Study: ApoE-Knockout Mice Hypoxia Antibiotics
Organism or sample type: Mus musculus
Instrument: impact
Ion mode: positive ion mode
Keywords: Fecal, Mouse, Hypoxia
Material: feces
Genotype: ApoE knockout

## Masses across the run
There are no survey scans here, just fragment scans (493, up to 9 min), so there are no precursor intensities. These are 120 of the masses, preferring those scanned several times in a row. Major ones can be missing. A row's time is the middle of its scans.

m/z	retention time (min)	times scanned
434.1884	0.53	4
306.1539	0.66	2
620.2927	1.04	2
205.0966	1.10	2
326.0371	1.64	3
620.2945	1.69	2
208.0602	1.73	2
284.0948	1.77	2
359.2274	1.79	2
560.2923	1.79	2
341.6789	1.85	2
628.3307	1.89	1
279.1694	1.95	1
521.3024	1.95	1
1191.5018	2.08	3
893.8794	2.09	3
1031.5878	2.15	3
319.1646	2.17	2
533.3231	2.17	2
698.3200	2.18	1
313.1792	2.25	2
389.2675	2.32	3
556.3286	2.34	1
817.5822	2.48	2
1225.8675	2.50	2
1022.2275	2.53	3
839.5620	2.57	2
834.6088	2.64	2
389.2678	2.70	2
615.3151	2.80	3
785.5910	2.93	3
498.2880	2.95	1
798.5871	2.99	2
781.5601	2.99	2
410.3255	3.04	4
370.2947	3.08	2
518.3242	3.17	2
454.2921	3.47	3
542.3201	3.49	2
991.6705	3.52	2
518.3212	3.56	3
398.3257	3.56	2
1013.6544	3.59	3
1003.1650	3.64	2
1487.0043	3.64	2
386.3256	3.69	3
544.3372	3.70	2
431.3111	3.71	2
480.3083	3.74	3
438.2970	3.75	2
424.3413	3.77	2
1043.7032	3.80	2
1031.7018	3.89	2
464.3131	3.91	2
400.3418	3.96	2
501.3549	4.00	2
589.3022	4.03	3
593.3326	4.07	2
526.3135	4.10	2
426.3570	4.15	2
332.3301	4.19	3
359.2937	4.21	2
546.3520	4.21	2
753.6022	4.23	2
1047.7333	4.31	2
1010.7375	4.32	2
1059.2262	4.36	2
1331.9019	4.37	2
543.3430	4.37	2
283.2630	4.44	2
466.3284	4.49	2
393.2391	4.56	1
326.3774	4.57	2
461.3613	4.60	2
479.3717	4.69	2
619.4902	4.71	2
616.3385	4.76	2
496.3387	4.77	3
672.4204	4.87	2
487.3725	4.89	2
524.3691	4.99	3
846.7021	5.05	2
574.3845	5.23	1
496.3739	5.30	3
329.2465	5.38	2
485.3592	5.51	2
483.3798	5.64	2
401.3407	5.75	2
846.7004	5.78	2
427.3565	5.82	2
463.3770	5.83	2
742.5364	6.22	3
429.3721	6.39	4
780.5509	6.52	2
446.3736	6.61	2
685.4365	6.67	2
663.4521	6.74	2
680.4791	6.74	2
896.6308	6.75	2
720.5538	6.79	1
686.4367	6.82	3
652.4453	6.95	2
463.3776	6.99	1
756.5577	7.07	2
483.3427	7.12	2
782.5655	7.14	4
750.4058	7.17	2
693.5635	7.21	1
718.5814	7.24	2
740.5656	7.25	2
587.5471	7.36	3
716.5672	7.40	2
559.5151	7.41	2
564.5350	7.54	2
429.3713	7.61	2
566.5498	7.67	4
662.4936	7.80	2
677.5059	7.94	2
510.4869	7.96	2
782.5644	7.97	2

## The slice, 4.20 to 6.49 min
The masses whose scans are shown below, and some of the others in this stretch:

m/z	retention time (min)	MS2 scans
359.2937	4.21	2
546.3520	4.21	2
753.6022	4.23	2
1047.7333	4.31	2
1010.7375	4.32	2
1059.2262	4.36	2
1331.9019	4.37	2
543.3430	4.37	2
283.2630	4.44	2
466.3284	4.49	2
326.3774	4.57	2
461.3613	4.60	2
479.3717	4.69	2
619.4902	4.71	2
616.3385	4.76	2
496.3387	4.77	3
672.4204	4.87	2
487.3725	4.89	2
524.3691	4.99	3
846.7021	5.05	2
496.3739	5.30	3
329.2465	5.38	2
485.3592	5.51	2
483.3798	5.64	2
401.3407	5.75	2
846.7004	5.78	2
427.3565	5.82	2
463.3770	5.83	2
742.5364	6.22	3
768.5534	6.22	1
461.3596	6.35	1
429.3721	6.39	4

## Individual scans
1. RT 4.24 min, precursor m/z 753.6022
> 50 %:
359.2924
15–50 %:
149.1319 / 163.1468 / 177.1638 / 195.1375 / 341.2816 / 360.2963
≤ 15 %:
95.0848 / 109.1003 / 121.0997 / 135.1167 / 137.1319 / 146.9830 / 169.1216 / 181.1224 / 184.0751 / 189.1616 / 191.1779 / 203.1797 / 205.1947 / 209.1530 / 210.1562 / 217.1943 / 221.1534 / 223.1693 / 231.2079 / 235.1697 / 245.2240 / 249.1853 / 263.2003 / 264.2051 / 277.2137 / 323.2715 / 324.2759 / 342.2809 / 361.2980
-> Ion formula C48H81O6+; adduct and structure open. Likely class: Steroids and steroid derivatives.
Annotated peaks:
  95.0848 C7H11+
  109.1003 C8H13+
  121.0997 C9H13+
  135.1167 C10H15+
  137.1319 C10H17+
  149.1319 C11H17+
  163.1468 C12H19+
  169.1216 C10H17O2+
  177.1638 C13H21+
  181.1224 C11H17O2+
  189.1616 C14H21+
  191.1779 C14H23+
  195.1375 C12H19O2+
  205.1947 C15H25+
  209.1530 C13H21O2+
  217.1943 C16H25+
  221.1534 C14H21O2+
  223.1693 C14H23O2+
  245.2240 C18H29+
  263.2003 C17H27O2+
  277.2137 C18H29O2+
  323.2715 C24H35+
  341.2816 C24H37O+
  359.2924 C24H39O2+

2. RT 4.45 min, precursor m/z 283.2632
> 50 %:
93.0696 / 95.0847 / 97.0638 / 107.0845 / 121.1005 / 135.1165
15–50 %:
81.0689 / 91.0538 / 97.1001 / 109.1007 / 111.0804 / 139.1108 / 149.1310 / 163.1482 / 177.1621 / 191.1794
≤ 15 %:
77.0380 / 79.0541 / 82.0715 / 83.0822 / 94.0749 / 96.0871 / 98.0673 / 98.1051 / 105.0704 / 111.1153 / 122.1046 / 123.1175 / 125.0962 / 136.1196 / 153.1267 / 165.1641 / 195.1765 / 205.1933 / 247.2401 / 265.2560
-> Ion formula C18H35O2+; adduct and structure open. Likely class: Fatty Acyls.
Annotated peaks:
  77.0380 C6H5+
  79.0541 C6H7+
  81.0689 C6H9+
  91.0538 C7H7+
  93.0696 C7H9+
  95.0847 C7H11+ (loss of C11H24O2)
  97.0638 C6H9O+ (loss of C12H26O)
  97.1001 C7H13+ (loss of C11H22O2)
  107.0845 C8H11+
  109.1007 C8H13+ (loss of C10H22O2)
  111.0804 C7H11O+ (loss of C11H24O)
  111.1153 C8H15+ (loss of C10H20O2)
  121.1005 C9H13+
  125.0962 C8H13O+ (loss of C10H22O)
  135.1165 C10H15+
  139.1108 C9H15O+ (loss of C9H20O)
  149.1310 C11H17+
  153.1267 C10H17O+ (loss of C8H18O)
  205.1933 C15H25+
  247.2401 C18H31+ (loss of 2 H2O)

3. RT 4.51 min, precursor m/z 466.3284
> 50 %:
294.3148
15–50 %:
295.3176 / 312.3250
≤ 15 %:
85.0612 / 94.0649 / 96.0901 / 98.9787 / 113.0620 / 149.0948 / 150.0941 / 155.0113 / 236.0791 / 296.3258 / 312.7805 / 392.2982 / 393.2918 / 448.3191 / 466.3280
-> Likely formula C23H48NO6P ([M+H]+, ion C23H49NO6P+). Likely class: Glycerophospholipids.
Structure candidates for C23H48NO6P [M+H]+, most likely first:
  CCCCCCCCC=CCCCCCCCCNCCOP(=O)(O)OCC(O)CO (in silico), p=0.09
  none of these, p=0.91
Annotated peaks:
  149.0948 C10H13O+
  294.3148 C20H40N+ (loss of C3H9O6P)
  312.3250 C20H42NO+ (loss of C3H7O5P)
  466.3280 C23H49NO6P+ precursor

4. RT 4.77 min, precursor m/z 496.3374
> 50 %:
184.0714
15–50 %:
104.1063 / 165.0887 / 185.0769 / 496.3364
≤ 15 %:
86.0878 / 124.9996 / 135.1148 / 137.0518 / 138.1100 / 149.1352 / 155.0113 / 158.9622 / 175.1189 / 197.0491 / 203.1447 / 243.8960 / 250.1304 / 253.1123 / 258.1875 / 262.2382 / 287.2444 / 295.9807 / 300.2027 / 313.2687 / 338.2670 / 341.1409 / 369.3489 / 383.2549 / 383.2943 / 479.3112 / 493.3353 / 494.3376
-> Level 3: LPC 16:0 | C24H50NO7P | [M+H]+.
Annotated peaks:
  104.1063 C5H14NO+
  124.9996 C2H6O4P+
  184.0714 C5H15NO4P+
  383.2549 C18H40O6P+ (loss of C6H11NO)
  479.3112 C24H48O7P+ (loss of NH3)
  496.3364 C24H51NO7P+ precursor

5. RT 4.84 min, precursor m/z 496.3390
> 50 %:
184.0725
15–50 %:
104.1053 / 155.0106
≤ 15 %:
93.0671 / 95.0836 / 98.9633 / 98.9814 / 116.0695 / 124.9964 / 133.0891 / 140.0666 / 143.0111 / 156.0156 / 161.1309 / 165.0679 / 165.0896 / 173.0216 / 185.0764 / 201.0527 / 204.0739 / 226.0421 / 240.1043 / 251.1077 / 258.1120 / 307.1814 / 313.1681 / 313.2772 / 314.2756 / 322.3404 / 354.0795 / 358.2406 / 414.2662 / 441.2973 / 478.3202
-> [M+H]+ of LPC 16:0, C24H50NO7P (rule-based lipid annotation). The spectrum gives chain length, not branching or attachment site.
Annotated peaks:
  116.0695 C5H10NO2+
  161.1309 C12H17+
  184.0725 C5H15NO4P+

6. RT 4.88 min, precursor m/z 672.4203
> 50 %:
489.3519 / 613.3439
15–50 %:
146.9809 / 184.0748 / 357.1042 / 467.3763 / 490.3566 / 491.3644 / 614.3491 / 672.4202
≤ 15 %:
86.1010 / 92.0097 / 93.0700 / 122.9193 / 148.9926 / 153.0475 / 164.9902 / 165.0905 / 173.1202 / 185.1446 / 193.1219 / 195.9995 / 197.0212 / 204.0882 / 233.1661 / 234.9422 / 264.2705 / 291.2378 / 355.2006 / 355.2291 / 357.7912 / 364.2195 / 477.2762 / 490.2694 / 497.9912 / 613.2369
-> [M+Na]+ of PC 25:1;O, C33H64NO9P.
Annotated peaks:
  92.0097 C3H3NNaO+
  93.0700 C7H9+
  146.9809 C2H5NaO4P+
  165.0905 C10H13O2+
  184.0748 C12H10NO+
  193.1219 C12H17O2+
  357.1042 C14H23NaO7P+
  364.2195 C15H36NNaO5P+
  491.3644 C30H52O3P+
  613.3439 C30H55NaO9P+ (loss of C3H9N)
  672.4202 C33H64NNaO9P+ precursor

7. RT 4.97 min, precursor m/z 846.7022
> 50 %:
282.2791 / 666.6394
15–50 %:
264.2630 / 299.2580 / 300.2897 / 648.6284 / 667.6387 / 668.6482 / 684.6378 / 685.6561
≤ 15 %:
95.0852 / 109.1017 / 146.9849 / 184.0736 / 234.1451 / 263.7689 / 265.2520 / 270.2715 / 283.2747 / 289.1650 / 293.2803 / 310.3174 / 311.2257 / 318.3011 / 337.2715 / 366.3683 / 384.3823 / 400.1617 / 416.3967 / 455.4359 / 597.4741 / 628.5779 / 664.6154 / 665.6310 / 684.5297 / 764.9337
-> Likely formula C48H95NO10 ([M+H]+, ion C48H96NO10+). Likely class: Sphingolipids.
Annotated peaks:
  95.0852 C7H11+
  265.2520 C18H33O+
  282.2791 C18H36NO+
  299.2580 C18H35O3+
  300.2897 C18H38NO2+
  337.2715 C21H37O3+
  384.3823 C24H50NO2+
  648.6284 C42H82NO3+ (loss of C6H14O7)
  664.6154 C46H80O2+•
  666.6394 C42H84NO4+ (loss of C6H12O6)
  667.6387 C46H83O2+
  668.6482 C42H86NO4+ (loss of C6H10O6)
  684.6378 C46H84O3+•

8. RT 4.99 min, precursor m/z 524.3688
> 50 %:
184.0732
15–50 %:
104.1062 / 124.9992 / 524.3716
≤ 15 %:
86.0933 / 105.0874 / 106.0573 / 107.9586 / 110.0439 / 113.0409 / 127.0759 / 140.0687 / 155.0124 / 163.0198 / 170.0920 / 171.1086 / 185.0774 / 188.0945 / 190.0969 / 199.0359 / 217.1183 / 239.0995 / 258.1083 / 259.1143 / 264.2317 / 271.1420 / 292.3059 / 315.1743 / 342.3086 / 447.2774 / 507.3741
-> Level 3: LPC 18:0 | C26H54NO7P | [M+H]+.
Annotated peaks:
  104.1062 C5H14NO+
  110.0439 C2H8NO4+
  124.9992 C2H6O4P+
  184.0732 C5H15NO4P+
  199.0359 C5H12O6P+
  258.1083 C8H21NO6P+
  264.2317 C17H30NO+
  524.3716 C26H55NO7P+ precursor

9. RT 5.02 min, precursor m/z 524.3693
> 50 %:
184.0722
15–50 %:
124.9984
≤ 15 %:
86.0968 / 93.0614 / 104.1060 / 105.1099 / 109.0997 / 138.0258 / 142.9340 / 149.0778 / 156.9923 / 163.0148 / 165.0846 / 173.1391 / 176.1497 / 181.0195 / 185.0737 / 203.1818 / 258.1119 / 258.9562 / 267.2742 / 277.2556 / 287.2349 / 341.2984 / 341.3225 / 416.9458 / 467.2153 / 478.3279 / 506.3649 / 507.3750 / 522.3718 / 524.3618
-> Level 3: LPC 18:0 | C26H54NO7P | [M+H]+. The spectrum gives chain length, not branching or attachment site.
Annotated peaks:
  86.0968 C5H12N+
  104.1060 C5H14NO+
  109.0997 C8H13+
  124.9984 C2H6O4P+
  163.0148 C5H8O4P+
  184.0722 C5H15NO4P+
  287.2349 C20H31O+

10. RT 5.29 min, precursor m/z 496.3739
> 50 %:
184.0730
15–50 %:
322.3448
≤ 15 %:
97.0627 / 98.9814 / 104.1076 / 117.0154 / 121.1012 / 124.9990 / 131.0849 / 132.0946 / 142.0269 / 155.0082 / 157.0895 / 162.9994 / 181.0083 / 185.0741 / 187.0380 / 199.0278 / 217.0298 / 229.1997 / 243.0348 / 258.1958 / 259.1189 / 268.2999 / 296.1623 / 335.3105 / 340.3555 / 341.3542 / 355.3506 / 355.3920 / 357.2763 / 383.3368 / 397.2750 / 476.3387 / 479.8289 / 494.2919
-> Ion formula C25H55NO6P+; adduct and structure open. Likely class: Glycerophospholipids.
Annotated peaks:
  121.1012 C9H13+
  124.9990 C2H6O4P+
  131.0849 C10H11+
  184.0730 C5H15NO4P+
  268.2999 C18H38N+
  296.1623 C12H27NO5P+
  322.3448 C22H44N+
  340.3555 C22H46NO+ (loss of C3H9O5P)
  355.3920 C24H51O+ (loss of CH4NO5P)

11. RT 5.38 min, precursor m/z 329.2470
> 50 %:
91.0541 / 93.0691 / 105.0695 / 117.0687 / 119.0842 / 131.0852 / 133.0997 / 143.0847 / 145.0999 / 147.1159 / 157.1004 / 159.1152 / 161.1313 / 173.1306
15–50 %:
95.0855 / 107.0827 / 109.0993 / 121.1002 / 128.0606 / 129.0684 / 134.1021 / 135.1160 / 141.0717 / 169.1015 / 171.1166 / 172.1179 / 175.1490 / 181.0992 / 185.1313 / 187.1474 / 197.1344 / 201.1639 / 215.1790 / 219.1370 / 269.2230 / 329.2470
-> C22H32O2, [M+H]+: FA 22:6 or an isomer (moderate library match). Double-bond position and branching are not determined. Belongs to fatty acid.
Annotated peaks:
  91.0541 C7H7+
  93.0691 C7H9+
  95.0855 C7H11+
  105.0695 C8H9+
  117.0687 C9H9+
  119.0842 C9H11+
  121.1002 C9H13+
  129.0684 C10H9+
  131.0852 C10H11+ (loss of C12H22O2)
  133.0997 C10H13+ (loss of C12H20O2)
  135.1160 C10H15+ (loss of C12H18O2)
  143.0847 C11H11+ (loss of C11H22O2)
  145.0999 C11H13+ (loss of C11H20O2)
  147.1159 C11H15+ (loss of C11H18O2)
  157.1004 C12H13+ (loss of C10H20O2)
  159.1152 C12H15+ (loss of C10H18O2)
  161.1313 C12H17+ (loss of C10H16O2)
  171.1166 C13H15+ (loss of C9H18O2)
  173.1306 C13H17+ (loss of C9H16O2)
  185.1313 C14H17+ (loss of C8H16O2)
  187.1474 C14H19+ (loss of C8H14O2)
  201.1639 C15H21+ (loss of C7H12O2)
  215.1790 C16H23+ (loss of C6H10O2)
  329.2470 C22H33O2+ precursor

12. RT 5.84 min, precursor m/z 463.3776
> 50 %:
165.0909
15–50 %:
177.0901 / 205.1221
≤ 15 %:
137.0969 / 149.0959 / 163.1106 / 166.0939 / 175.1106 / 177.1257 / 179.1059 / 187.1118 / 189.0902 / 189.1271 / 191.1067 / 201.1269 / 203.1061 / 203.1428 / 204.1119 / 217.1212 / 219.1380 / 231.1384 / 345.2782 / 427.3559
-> Likely formula C29H50O4 ([M+H]+, ion C29H51O4+). Likely class: Prenol lipids.
Structure candidates for C29H50O4 [M+H]+, most likely first:
  Cc1c(C)c2c(c(C)c1O)CCC(C)(CCCC(C)CCCC(C)(O)CCCC(C)(C)O)O2, p=0.22
  Cc1c(C)c2c(c(C)c1O)CCC(C)(CCCC(C)CC(O)CC(C)CCCC(C)(C)O)O2, p=0.05
  CC1=C(C)C(=O)C(CCC(C)(O)CCCC(C)CCCC(C)CCCC(C)CO)=C(C)C1=O, p=0.04
  none of these, p=0.69
Annotated peaks:
  149.0959 C10H13O+
  163.1106 C11H15O+
  165.0909 C10H13O2+
  177.0901 C11H13O2+
  179.1059 C11H15O2+
  189.0902 C12H13O2+
  189.1271 C13H17O+
  191.1067 C12H15O2+
  201.1269 C14H17O+
  203.1061 C13H15O2+
  203.1428 C14H19O+
  205.1221 C13H17O2+
  217.1212 C14H17O2+
  219.1380 C14H19O2+
  427.3559 C29H47O2+ (loss of 2 H2O)

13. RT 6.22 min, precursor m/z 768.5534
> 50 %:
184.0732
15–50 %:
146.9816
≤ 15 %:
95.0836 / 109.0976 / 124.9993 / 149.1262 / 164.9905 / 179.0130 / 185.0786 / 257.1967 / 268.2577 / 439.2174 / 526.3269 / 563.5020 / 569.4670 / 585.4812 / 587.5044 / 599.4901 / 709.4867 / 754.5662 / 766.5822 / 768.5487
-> Likely formula C43H78NO8P ([M+H]+, ion C43H79NO8P+). Likely class: Glycerophospholipids.
Annotated peaks:
  184.0732 C5H15NO4P+
  563.5020 C36H67O4+
  585.4812 C38H65O4+ (loss of C5H14NO4P)
  768.5487 C43H79NO8P+ precursor

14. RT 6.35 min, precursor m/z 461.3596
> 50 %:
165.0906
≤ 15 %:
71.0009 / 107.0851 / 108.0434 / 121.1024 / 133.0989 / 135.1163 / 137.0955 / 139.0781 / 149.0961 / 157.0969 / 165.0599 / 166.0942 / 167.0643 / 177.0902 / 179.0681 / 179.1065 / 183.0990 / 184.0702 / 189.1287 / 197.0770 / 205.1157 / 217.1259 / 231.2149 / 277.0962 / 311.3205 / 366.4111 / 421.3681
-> Ion formula probably C29H49O4+.
Structure candidates for C29H48O4 [M+H]+, most likely first:
  13'-carboxy-alpha-tocopherol, Cc1c(C)c2c(c(C)c1O)CCC(C)(CCCC(C)CCCC(C)CCCC(C)C(=O)O)O2, p=0.40
  none of these, p=0.60
Annotated peaks:
  107.0851 C8H11+
  135.1163 C10H15+
  137.0955 C9H13O+
  149.0961 C10H13O+
  165.0906 C10H13O2+
  177.0902 C11H13O2+
  179.1065 C11H15O2+

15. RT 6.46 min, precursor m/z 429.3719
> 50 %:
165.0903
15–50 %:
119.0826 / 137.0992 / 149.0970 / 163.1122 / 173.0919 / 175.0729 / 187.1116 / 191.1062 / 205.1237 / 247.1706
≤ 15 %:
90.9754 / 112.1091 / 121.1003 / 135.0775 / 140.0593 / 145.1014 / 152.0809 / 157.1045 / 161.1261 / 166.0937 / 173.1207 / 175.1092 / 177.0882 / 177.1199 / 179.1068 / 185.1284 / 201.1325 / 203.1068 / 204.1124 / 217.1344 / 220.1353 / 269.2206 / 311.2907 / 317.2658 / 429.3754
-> Ion formula C29H49O2+; adduct and structure open.

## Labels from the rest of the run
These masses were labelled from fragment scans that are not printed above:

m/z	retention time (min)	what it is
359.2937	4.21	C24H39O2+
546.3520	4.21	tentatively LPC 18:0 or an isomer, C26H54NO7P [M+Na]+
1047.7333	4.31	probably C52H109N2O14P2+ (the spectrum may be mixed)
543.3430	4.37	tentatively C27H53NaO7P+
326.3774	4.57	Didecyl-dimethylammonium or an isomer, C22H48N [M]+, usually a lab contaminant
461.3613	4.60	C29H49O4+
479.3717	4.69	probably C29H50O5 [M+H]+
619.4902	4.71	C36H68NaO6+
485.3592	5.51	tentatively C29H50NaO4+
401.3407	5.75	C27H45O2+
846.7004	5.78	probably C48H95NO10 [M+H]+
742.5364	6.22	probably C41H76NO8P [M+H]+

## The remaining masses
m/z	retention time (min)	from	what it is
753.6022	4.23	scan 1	C48H81O6+
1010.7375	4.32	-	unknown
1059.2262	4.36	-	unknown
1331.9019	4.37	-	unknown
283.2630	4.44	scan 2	C18H35O2+
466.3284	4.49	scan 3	probably C23H48NO6P [M+H]+
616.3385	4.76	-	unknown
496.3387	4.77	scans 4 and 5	LPC 16:0, C24H50NO7P [M+H]+
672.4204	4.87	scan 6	PC 25:1;O, C33H64NO9P [M+Na]+
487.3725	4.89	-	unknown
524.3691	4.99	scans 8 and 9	LPC 18:0, C26H54NO7P [M+H]+
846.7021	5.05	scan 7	probably C48H95NO10 [M+H]+
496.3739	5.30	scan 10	C25H55NO6P+
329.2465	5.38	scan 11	tentatively FA 22:6 or an isomer, C22H32O2 [M+H]+
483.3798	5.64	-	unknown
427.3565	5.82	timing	probably [M+H-2H2O]+ of the molecule that gives 463.3770 (C29H50O4)
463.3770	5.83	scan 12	probably C29H50O4 [M+H]+
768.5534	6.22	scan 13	probably C43H78NO8P [M+H]+
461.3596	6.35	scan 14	tentatively C29H49O4+
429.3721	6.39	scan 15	probably C29H49O2+

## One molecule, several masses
- At 5.83 min, 2 masses probably come from one molecule, C29H50O4: 463.3770 [M+H]+ and 427.3565 [M+H-2H2O]+.